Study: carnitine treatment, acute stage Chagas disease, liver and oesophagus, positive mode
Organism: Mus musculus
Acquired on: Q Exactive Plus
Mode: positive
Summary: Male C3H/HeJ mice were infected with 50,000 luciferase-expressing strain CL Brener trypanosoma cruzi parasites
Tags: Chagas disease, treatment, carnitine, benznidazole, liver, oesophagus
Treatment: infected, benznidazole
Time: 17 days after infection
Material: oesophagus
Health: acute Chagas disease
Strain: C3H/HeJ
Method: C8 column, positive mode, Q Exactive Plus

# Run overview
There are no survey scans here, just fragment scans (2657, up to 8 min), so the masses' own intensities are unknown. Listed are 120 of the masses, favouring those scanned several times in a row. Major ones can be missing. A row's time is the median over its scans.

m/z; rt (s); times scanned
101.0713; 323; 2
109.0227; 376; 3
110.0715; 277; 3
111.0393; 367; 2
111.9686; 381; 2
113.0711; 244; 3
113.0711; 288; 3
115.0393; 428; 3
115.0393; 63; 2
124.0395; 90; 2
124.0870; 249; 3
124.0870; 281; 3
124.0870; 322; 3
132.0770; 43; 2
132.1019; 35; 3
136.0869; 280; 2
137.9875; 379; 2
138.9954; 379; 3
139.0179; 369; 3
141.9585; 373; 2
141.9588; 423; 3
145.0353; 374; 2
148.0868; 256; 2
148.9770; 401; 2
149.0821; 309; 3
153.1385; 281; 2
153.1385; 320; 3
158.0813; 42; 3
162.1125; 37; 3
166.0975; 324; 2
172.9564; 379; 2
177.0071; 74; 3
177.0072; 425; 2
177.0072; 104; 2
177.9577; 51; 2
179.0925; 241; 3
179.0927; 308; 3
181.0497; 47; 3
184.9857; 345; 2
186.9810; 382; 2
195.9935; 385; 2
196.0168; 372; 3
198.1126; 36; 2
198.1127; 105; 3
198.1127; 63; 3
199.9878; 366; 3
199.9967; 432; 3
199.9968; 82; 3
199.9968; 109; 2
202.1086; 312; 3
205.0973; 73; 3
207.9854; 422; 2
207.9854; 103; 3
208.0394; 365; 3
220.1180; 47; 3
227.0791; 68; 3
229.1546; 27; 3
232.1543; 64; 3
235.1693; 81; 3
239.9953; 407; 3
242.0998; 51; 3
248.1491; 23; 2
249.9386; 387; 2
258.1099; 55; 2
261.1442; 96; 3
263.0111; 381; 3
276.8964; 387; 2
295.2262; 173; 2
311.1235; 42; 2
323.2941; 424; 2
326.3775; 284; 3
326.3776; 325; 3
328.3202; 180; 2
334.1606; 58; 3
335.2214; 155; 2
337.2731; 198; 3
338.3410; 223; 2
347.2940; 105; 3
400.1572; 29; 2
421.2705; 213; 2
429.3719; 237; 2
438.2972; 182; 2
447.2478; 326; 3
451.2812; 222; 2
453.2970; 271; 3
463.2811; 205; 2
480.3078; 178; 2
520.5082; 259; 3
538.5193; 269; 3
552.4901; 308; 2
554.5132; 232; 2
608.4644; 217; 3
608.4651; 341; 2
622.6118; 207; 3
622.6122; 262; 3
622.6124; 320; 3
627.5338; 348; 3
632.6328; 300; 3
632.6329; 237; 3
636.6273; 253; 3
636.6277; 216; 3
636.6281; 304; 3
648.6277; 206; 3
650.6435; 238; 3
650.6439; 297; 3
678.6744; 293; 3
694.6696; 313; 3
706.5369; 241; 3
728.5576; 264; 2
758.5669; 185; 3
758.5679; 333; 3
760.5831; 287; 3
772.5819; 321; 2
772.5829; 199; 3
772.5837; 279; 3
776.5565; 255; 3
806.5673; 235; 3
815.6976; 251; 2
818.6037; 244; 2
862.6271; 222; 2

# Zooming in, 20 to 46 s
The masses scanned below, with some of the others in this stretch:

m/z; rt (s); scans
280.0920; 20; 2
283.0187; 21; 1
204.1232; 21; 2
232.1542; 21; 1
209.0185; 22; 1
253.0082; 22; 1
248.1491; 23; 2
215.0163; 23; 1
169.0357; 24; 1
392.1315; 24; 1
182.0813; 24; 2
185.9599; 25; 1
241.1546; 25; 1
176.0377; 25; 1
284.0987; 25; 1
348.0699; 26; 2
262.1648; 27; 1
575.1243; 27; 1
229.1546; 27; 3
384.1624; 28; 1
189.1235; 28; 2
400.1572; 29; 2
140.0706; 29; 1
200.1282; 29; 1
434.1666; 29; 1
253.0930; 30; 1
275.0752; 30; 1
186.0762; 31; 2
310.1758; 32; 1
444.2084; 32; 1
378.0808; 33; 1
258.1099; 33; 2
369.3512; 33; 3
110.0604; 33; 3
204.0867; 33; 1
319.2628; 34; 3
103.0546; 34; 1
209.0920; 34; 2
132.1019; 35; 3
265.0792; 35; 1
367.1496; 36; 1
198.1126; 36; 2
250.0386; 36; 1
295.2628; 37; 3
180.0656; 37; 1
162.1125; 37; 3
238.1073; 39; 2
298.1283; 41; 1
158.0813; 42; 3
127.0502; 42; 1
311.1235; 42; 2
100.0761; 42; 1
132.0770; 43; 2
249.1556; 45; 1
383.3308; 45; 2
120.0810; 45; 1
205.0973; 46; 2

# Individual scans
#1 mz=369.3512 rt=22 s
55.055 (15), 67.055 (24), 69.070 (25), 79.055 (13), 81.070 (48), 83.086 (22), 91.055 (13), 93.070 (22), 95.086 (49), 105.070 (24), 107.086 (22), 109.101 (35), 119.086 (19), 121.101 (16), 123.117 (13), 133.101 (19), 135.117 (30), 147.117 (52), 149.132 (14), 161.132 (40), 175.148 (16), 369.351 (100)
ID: Formula only (level 4): ion C27H45+; adduct uncertain.
Assigned peaks:
369.351 C27H45+ (precursor)
175.148 C13H19+
161.132 C12H17+
149.132 C11H17+
147.117 C11H15+
135.117 C10H15+
133.101 C10H13+
123.117 C9H15+
121.101 C9H13+
119.086 C9H11+
109.101 C8H13+
107.086 C8H11+
105.070 C8H9+
95.086 C7H11+
93.070 C7H9+
91.055 C7H7+
83.086 C6H11+
81.070 C6H9+
79.055 C6H7+
69.070 C5H9+
67.055 C5H7+
55.055 C4H7+

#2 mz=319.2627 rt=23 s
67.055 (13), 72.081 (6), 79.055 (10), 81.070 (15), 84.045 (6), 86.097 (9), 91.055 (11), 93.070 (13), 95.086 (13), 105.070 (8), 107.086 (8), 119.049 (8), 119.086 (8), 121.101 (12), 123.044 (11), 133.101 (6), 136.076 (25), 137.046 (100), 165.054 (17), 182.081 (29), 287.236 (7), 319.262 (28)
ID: Best ion formula, uncertain: C21H35O2+. Some main peaks are unassigned, so the spectrum may be mixed.

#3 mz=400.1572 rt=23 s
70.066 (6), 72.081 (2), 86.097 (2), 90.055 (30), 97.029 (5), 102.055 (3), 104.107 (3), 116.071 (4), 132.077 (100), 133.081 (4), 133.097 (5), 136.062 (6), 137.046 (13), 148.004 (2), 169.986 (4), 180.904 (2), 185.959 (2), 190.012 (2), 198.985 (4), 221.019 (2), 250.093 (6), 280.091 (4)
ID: By mass alone: 133.097 C5H13N2O2+, 90.055 C3H8NO2+, 70.066 C4H8N+.

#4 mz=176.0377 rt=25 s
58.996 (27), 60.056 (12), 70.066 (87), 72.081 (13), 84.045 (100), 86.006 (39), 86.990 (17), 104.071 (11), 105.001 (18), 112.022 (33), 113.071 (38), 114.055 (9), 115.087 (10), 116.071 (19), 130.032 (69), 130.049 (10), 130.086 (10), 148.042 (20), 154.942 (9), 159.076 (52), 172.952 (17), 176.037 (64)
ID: Composition C6H10NO3S+; not identified further. Estimated probability 0.99.
Assigned peaks:
176.037 C6H10NO3S+ (precursor)
148.042 C5H10NO2S+
130.032 C5H8NOS+
116.071 C5H10NO2+
114.055 C5H8NO2+
112.022 C5H6NS+
105.001 C3H5O2S+
104.071 C4H10NO2+
86.990 C3H3OS+
86.006 C3H4NS+
84.045 C4H6NO+
72.081 C4H10N+
70.066 C4H8N+
58.996 C2H3S+

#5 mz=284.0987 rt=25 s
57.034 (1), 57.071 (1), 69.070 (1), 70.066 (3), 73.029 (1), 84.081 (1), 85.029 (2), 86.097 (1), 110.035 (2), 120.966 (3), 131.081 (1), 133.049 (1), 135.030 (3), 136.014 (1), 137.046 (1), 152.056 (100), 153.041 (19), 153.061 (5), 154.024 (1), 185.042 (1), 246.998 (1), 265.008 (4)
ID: Tentatively Guanosine, Nc1nc2c(ncn2C2OC(CO)C(O)C2O)c(=O)[nH]1 (C10H13N5O5, [M+H]+). Estimated probability 0.65. Class: Purine nucleosides.
Assigned peaks:
153.041 C5H5N4O2+
152.056 C5H6N5O+
Possible structures for C10H13N5O5 [M+H]+ (probability):
Guanosine, Nc1nc2c(ncn2C2OC(CO)C(O)C2O)c(=O)[nH]1, p=0.65
something else, p=0.35

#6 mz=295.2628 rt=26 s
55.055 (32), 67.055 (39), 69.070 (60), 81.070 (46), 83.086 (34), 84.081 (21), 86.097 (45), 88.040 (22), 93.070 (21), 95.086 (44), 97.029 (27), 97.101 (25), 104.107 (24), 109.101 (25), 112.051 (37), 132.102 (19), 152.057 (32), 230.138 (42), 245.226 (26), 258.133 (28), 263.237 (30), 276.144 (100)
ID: Mass differences fit CH4O to 263.237. By mass alone: 109.101 C8H13+, 97.101 C7H13+, 97.029 C5H5O2+, 95.086 C7H11+, 93.070 C7H9+, 88.040 C3H6NO2+, 86.097 C5H12N+, 84.081 C5H10N+, 83.086 C6H11+, 81.070 C6H9+, 69.070 C5H9+, 67.055 C5H7+, 55.055 C4H7+. Often a marker: 86.097 (leucine or isoleucine immonium), 84.081 (lysine or pipecolate immonium); isomers are possible.

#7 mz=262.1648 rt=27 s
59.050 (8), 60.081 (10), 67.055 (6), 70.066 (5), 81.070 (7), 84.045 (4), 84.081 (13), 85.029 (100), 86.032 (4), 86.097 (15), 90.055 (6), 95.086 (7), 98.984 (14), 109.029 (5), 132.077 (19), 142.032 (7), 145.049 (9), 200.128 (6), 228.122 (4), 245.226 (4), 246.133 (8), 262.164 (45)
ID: Fragments are those of a acylcarnitine. Mass fits CAR 5:0;O, C12H23NO5, as [M+H]+.
Assigned peaks:
262.164 C12H24NO5+ (precursor)
246.133 C11H20NO5+
200.128 C10H18NO3+
145.049 C6H9O4+
109.029 C6H5O2+
95.086 C7H11+
90.055 C3H8NO2+
86.097 C5H12N+
85.029 C4H5O2+
84.081 C5H10N+
84.045 C4H6NO+
81.070 C6H9+
70.066 C4H8N+
67.055 C5H7+
60.081 C3H10N+
59.050 C3H7O+

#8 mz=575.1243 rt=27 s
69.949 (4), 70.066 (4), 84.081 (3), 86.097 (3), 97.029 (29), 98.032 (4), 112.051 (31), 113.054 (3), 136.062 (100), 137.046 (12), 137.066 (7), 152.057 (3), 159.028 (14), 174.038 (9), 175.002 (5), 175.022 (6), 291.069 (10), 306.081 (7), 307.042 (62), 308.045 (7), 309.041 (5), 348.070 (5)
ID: By mass alone: 112.051 C4H6N3O+, 97.029 C5H5O2+.

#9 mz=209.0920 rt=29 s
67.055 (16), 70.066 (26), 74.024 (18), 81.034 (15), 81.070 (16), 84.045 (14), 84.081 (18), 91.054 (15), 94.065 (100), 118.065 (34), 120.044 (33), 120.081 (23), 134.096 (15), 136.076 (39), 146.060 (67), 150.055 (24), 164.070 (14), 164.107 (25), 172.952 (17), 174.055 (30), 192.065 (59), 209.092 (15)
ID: C10H12N2O3, seen as [M+H]+; assigned to Kynurenine, Nc1ccccc1C(=O)CC(N)C(=O)O. Estimated probability 0.92. Class: Organooxygen compounds.
Assigned peaks:
209.092 C10H13N2O3+ (precursor)
192.065 C10H10NO3+
174.055 C10H8NO2+
164.070 C9H10NO2+
150.055 C8H8NO2+
146.060 C9H8NO+
136.076 C8H10NO+ (piece *CC(=O)c1ccccc1N)
134.096 C9H12N+
120.081 C8H10N+
120.044 C7H6NO+ (piece *C(=O)c1ccccc1N)
118.065 C8H8N+
94.065 C6H8N+ (piece *c1ccccc1N)
91.054 C7H7+
84.081 C5H10N+
84.045 C4H6NO+
81.070 C6H9+
81.034 C5H5O+
74.024 C2H4NO2+
70.066 C4H8N+
67.055 C5H7+
Possible structures for C10H12N2O3 [M+H]+ (probability):
Kynurenine, Nc1ccccc1C(=O)CC(N)C(=O)O, p=0.92
something else, p=0.08

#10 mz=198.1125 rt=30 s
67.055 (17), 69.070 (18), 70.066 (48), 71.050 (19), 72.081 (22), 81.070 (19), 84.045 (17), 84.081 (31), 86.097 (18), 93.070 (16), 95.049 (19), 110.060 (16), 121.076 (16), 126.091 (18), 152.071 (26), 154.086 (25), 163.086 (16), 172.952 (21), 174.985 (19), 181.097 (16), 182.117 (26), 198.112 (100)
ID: Composition C10H16NO3+; not identified further. Estimated probability 0.93.
Assigned peaks:
198.112 C10H16NO3+ (precursor)
154.086 C8H12NO2+
152.071 C8H10NO2+
126.091 C7H12NO+
110.060 C6H8NO+
95.049 C6H7O+
93.070 C7H9+
86.097 C5H12N+
84.081 C5H10N+
84.045 C4H6NO+
81.070 C6H9+
72.081 C4H10N+
71.050 C4H7O+
70.066 C4H8N+
69.070 C5H9+
67.055 C5H7+

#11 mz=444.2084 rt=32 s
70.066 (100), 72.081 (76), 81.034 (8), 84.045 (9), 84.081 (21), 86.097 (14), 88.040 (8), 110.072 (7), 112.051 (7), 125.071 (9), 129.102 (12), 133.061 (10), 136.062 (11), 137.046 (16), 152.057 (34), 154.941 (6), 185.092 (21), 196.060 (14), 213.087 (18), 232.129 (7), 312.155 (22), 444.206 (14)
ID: C18H30N5O8+; most likely C18H29N5O8 as [M+H]+. No structure assigned. This scan alone may not settle the call. Estimated probability 0.92.
Assigned peaks:
444.206 C18H30N5O8+ (precursor)
312.155 C14H22N3O5+
232.129 C9H18N3O4+
213.087 C9H13N2O4+
196.060 C9H10NO4+
185.092 C8H13N2O3+
136.062 C5H6N5+
133.061 C4H9N2O3+
129.102 C6H13N2O+
125.071 C6H9N2O+
112.051 C4H6N3O+
110.072 C5H8N3+
88.040 C3H6NO2+
86.097 C5H12N+
84.081 C5H10N+
84.045 C4H6NO+
81.034 C5H5O+
72.081 C4H10N+
70.066 C4H8N+
Possible structures for C18H29N5O8 [M+H]+ (probability):
CC(C)C(NC(=O)C1CCCN1C(=O)C(N)CC(=O)O)C(=O)NC(CC(N)=O)C(=O)O (in silico), p=0.16
something else, p=0.84

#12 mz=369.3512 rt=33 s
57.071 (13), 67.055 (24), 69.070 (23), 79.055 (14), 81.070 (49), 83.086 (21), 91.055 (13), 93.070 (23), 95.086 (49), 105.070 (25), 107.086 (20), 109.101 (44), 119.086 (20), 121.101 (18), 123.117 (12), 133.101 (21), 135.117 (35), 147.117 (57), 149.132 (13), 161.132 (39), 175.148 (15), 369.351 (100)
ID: Composition C27H45+; not identified further. Estimated probability 1.00.
Assigned peaks:
369.351 C27H45+ (precursor)
175.148 C13H19+
161.132 C12H17+
149.132 C11H17+
147.117 C11H15+
135.117 C10H15+
133.101 C10H13+
123.117 C9H15+
121.101 C9H13+
119.086 C9H11+
109.101 C8H13+
107.086 C8H11+
105.070 C8H9+
95.086 C7H11+
93.070 C7H9+
91.055 C7H7+
83.086 C6H11+
81.070 C6H9+
79.055 C6H7+
69.070 C5H9+
67.055 C5H7+
57.071 C4H9+

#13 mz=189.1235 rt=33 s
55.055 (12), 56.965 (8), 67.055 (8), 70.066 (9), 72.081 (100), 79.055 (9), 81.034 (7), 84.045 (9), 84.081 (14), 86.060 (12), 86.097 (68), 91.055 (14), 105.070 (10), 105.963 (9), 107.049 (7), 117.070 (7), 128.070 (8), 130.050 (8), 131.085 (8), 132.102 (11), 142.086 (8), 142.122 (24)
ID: C8H17N2O3+; most likely C8H16N2O3 as [M+H]+. No structure assigned. Estimated probability 0.93.
Assigned peaks:
142.086 C7H12NO2+
132.102 C6H14NO2+
130.050 C5H8NO3+
128.070 C6H10NO2+
107.049 C7H7O+
91.055 C7H7+
86.097 C5H12N+
86.060 C4H8NO+
84.081 C5H10N+
84.045 C4H6NO+
81.034 C5H5O+
79.055 C6H7+
72.081 C4H10N+
70.066 C4H8N+
67.055 C5H7+
55.055 C4H7+
Possible structures for C8H16N2O3 [M+H]+ (probability):
Val-L-Ala, CC(NC(=O)C(N)C(C)C)C(=O)O, p=0.06
Ala-Val, CC(N)C(=O)NC(C(=O)O)C(C)C, p=0.04
something else, p=0.90

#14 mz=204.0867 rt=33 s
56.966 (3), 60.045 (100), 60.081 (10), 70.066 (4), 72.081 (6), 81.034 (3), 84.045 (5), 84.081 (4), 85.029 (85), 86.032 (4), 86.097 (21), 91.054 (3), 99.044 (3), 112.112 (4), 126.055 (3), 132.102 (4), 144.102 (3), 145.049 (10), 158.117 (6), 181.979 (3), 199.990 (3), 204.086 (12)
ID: Composition C8H14NO5+; not identified further. Estimated probability 0.99.
Assigned peaks:
204.086 C8H14NO5+ (precursor)
145.049 C6H9O4+
86.097 C5H12N+
85.029 C4H5O2+
84.045 C4H6NO+
72.081 C4H10N+
60.081 C3H10N+
60.045 C2H6NO+

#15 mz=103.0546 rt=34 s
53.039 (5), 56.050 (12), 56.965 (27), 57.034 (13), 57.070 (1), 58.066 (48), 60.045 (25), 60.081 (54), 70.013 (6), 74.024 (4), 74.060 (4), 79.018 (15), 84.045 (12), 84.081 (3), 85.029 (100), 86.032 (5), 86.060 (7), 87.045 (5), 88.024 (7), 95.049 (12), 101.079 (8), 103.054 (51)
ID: Best ion formula, uncertain: C8H7+. Possibly formed in the source. Some main peaks are unassigned, so the spectrum may be mixed.

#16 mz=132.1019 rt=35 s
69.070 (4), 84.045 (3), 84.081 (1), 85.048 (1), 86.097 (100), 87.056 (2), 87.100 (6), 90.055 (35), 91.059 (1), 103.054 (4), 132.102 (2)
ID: Composition C6H14NO2+; not identified further. Estimated probability 1.00.
Assigned peaks:
132.102 C6H14NO2+ (precursor)
90.055 C3H8NO2+
86.097 C5H12N+
69.070 C5H9+

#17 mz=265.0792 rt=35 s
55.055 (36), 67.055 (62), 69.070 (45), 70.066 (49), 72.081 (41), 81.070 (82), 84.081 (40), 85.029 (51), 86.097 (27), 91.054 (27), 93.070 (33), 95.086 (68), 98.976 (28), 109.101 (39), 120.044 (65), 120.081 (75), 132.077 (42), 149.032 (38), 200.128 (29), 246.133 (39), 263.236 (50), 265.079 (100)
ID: Candidate ion formulas, none certain: C16H13N2S+, score 0.39. By mass alone: 86.097 C5H12N+, 85.029 C4H5O2+, 84.081 C5H10N+, 81.070 C6H9+, 72.081 C4H10N+, 70.066 C4H8N+, 69.070 C5H9+, 67.055 C5H7+, 55.055 C4H7+. Often a marker: 86.097 (leucine or isoleucine immonium), 84.081 (lysine or pipecolate immonium), 70.066 (proline immonium); isomers are possible.

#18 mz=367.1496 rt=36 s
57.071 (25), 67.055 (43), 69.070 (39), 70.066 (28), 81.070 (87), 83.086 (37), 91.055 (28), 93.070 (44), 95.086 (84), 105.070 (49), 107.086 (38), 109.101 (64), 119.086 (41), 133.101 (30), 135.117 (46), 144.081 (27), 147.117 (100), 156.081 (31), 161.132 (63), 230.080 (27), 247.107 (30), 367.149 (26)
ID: Tentatively Tryptophan 2-C-mannoside, NC(Cc1c(C2OC(CO)C(O)C(O)C2O)[nH]c2ccccc12)C(=O)O (C17H22N2O7, [M+H]+). This scan alone may not settle the call. Estimated probability 0.50.
Assigned peaks:
367.149 C17H23N2O7+ (precursor)
247.107 C13H15N2O3+
230.080 C13H12NO3+
161.132 C12H17+
156.081 C11H10N+
147.117 C11H15+
144.081 C10H10N+
135.117 C10H15+
133.101 C10H13+
119.086 C9H11+
109.101 C8H13+
107.086 C8H11+
105.070 C8H9+
95.086 C7H11+
93.070 C7H9+
91.055 C7H7+
83.086 C6H11+
81.070 C6H9+
70.066 C4H8N+
69.070 C5H9+
67.055 C5H7+
57.071 C4H9+
Possible structures for C17H22N2O7 [M+H]+ (probability):
Tryptophan 2-C-mannoside, NC(Cc1c(C2OC(CO)C(O)C(O)C2O)[nH]c2ccccc12)C(=O)O, p=0.50
1-beta-D-Glucopyranosyl-L-tryptophan, NC(Cc1cn(C2OC(CO)C(O)C(O)C2O)c2ccccc12)C(=O)O, p=0.11
O=C(O)C1Cc2c([nH]c3ccccc23)C(C(O)C(O)C(O)C(O)CO)N1, p=0.06
NC(Cc1c[nH]c2ccccc12)C(=O)OC1C(O)OC(CO)C(O)C1O, p=0.03
something else, p=0.30

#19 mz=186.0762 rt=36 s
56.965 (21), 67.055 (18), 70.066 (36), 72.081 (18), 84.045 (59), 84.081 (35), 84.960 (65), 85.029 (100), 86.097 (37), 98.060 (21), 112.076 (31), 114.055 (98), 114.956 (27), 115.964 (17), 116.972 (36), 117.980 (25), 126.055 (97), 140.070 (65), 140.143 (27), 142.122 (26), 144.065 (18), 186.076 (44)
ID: Best ion formula, uncertain: C8H12NO4+. Estimated probability 0.67.
Assigned peaks:
186.076 C8H12NO4+ (precursor)
144.065 C6H10NO3+
140.070 C7H10NO2+
126.055 C6H8NO2+
114.055 C5H8NO2+
112.076 C6H10NO+
98.060 C5H8NO+
86.097 C5H12N+
85.029 C4H5O2+
84.081 C5H10N+
84.045 C4H6NO+
72.081 C4H10N+
70.066 C4H8N+
67.055 C5H7+

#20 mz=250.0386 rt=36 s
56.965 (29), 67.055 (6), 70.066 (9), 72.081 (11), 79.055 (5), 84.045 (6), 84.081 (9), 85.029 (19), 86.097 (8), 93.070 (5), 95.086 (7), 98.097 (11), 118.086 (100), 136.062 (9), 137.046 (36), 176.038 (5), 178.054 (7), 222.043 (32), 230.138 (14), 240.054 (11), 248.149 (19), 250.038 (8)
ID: Mass differences fit CO to 222.043. By mass alone: 98.097 C6H12N+, 95.086 C7H11+, 93.070 C7H9+, 85.029 C4H5O2+, 84.081 C5H10N+, 84.045 C4H6NO+, 79.055 C6H7+, 72.081 C4H10N+, 70.066 C4H8N+, 67.055 C5H7+.

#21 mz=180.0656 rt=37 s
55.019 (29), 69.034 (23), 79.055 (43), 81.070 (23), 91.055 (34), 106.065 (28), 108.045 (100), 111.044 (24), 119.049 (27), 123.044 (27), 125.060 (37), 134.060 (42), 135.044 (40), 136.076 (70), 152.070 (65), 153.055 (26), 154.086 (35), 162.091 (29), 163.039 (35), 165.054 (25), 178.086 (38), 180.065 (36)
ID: Best ion formula, uncertain: C9H10NO3+. This scan alone may not settle the call. Estimated probability 0.87.
Assigned peaks:
180.065 C9H10NO3+ (precursor)
163.039 C9H7O3+
153.055 C8H9O3+
152.070 C8H10NO2+
136.076 C8H10NO+
135.044 C8H7O2+
134.060 C8H8NO+
125.060 C7H9O2+
123.044 C7H7O2+
119.049 C8H7O+
111.044 C6H7O2+
108.045 C6H6NO+
106.065 C7H8N+
91.055 C7H7+
81.070 C6H9+
79.055 C6H7+
69.034 C4H5O+
55.019 C3H3O+
Possible structures for C9H11NO4 [M+H-H2O]+ (probability):
dopa, NC(Cc1ccc(O)c(O)c1)C(=O)O, p=0.12
something else, p=0.88

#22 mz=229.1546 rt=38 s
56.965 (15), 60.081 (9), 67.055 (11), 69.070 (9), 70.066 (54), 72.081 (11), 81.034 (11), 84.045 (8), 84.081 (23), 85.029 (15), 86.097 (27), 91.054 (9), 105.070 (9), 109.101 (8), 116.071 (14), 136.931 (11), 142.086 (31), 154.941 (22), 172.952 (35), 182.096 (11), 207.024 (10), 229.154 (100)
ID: C11H21N2O3+; most likely C11H20N2O3 as [M+H]+. No structure assigned. This scan alone may not settle the call. Estimated probability 0.72.
Assigned peaks:
229.154 C11H21N2O3+ (precursor)
142.086 C7H12NO2+
116.071 C5H10NO2+
109.101 C8H13+
105.070 C8H9+
91.054 C7H7+
86.097 C5H12N+
85.029 C4H5O2+
84.081 C5H10N+
84.045 C4H6NO+
81.034 C5H5O+
72.081 C4H10N+
70.066 C4H8N+
69.070 C5H9+
67.055 C5H7+
60.081 C3H10N+
Possible structures (probability):
isoproterenol, CC(C)NCC(O)c1ccc(O)c(O)c1 as [M+NH4]+, p=0.14
Tmap, CC(C(=O)N1CCCC1C(=O)[O-])[N+](C)(C)C as [M]+, p=0.04
Leucylproline, CC(C)CC(N)C(=O)N1CCCC1C(=O)O as [M+H]+, p=0.04
something else, p=0.78

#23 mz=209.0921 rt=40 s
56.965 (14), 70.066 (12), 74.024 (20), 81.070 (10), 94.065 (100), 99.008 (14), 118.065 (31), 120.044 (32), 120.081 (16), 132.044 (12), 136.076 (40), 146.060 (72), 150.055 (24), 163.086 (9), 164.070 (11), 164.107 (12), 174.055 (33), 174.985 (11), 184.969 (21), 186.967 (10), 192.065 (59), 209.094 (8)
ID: Tentative: Kynurenine (C10H12N2O3, [M+H]+), Nc1ccccc1C(=O)CC(N)C(=O)O, or a close isomer.
Assigned peaks:
209.094 C10H13N2O3+ (precursor)
192.065 C10H10NO3+
174.055 C10H8NO2+
164.070 C9H10NO2+
150.055 C8H8NO2+
146.060 C9H8NO+
136.076 C8H10NO+
132.044 C8H6NO+
120.044 C7H6NO+
118.065 C8H8N+
99.008 C4H3O3+
94.065 C6H8N+
74.024 C2H4NO2+

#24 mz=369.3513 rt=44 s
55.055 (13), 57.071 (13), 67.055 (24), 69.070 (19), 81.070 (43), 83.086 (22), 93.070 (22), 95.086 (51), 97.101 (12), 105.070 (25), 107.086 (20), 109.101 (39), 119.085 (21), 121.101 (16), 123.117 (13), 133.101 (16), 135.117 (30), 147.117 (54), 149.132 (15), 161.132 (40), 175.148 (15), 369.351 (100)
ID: Composition C27H45+; not identified further. Estimated probability 1.00.
Assigned peaks:
369.351 C27H45+ (precursor)
175.148 C13H19+
161.132 C12H17+
149.132 C11H17+
147.117 C11H15+
135.117 C10H15+
133.101 C10H13+
123.117 C9H15+
121.101 C9H13+
119.085 C9H11+
109.101 C8H13+
107.086 C8H11+
105.070 C8H9+
97.101 C7H13+
95.086 C7H11+
93.070 C7H9+
83.086 C6H11+
81.070 C6H9+
69.070 C5H9+
67.055 C5H7+
57.071 C4H9+
55.055 C4H7+

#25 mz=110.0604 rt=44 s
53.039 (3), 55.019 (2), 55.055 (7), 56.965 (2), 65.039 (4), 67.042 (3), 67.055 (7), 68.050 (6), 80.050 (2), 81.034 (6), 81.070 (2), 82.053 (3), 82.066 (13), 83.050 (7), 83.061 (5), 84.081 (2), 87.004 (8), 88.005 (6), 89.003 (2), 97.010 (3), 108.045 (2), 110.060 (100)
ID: Best ion formula, uncertain: C6H8NO+. This scan alone may not settle the call. Estimated probability 0.87.
Assigned peaks:
110.060 C6H8NO+ (precursor)
83.050 C5H7O+
82.066 C5H8N+
81.034 C5H5O+
80.050 C5H6N+
68.050 C4H6N+
67.055 C5H7+
65.039 C5H5+
55.055 C4H7+
55.019 C3H3O+
53.039 C4H5+

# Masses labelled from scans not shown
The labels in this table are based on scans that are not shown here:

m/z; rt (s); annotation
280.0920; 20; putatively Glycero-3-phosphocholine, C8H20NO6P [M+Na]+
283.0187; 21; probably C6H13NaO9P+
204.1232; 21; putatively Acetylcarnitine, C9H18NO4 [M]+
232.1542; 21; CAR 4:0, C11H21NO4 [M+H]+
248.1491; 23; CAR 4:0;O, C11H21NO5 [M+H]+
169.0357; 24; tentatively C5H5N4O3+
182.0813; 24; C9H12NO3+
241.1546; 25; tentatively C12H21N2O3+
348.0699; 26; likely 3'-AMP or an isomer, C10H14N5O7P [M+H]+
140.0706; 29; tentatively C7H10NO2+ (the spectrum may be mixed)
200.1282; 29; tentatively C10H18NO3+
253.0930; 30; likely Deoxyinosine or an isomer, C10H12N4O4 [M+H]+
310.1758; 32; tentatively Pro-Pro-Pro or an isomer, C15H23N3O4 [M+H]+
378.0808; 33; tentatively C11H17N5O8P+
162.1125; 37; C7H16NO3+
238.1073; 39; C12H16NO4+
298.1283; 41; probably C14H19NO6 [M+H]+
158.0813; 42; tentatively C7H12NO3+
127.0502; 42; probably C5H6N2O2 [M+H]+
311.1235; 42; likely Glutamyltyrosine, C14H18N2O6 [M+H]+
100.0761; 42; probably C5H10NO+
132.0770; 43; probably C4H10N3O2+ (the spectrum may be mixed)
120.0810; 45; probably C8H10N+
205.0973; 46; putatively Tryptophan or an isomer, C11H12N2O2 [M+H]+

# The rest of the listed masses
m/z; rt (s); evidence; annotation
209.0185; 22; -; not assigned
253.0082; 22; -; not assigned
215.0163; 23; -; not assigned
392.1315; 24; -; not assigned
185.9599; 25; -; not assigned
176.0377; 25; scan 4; C6H10NO3S+
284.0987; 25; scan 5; tentatively Guanosine, C10H13N5O5 [M+H]+
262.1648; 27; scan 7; CAR 5:0;O, C12H23NO5 [M+H]+
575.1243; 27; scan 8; not assigned
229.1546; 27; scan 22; probably C11H20N2O3 [M+H]+
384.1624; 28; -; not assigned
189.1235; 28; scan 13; probably C8H16N2O3 [M+H]+
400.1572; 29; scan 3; not assigned
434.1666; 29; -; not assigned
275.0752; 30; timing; probably [M+Na]+ of the molecule that gives 253.0930 (likely Deoxyinosine or an isomer)
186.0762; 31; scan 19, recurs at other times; tentatively C8H12NO4+ (perhaps background, or a peak's tail)
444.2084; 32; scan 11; probably C18H29N5O8 [M+H]+
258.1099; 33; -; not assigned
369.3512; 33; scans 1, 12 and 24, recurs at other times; C27H45+ (perhaps background, or a peak's tail)
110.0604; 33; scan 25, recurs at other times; tentatively C6H8NO+ (perhaps background, or a peak's tail)
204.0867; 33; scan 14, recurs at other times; C8H14NO5+ (perhaps background, or a peak's tail)
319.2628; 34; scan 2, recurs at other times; tentatively C21H35O2+ (the spectrum may be mixed) (perhaps background, or a peak's tail)
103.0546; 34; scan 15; tentatively C8H7+ (the spectrum may be mixed)
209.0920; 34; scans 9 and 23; Kynurenine, C10H12N2O3 [M+H]+
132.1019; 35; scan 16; C6H14NO2+
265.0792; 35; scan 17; not assigned
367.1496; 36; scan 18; tentatively Tryptophan 2-C-mannoside, C17H22N2O7 [M+H]+
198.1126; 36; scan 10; C10H16NO3+
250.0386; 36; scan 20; not assigned
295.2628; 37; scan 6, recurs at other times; not assigned (perhaps background, or a peak's tail)
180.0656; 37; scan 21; tentatively C9H10NO3+
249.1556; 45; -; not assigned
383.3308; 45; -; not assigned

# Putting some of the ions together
- At 30 s, 2 masses probably come from one molecule, likely Deoxyinosine or an isomer (C10H12N4O4): 253.0930 [M+H]+ and 275.0752 [M+Na]+.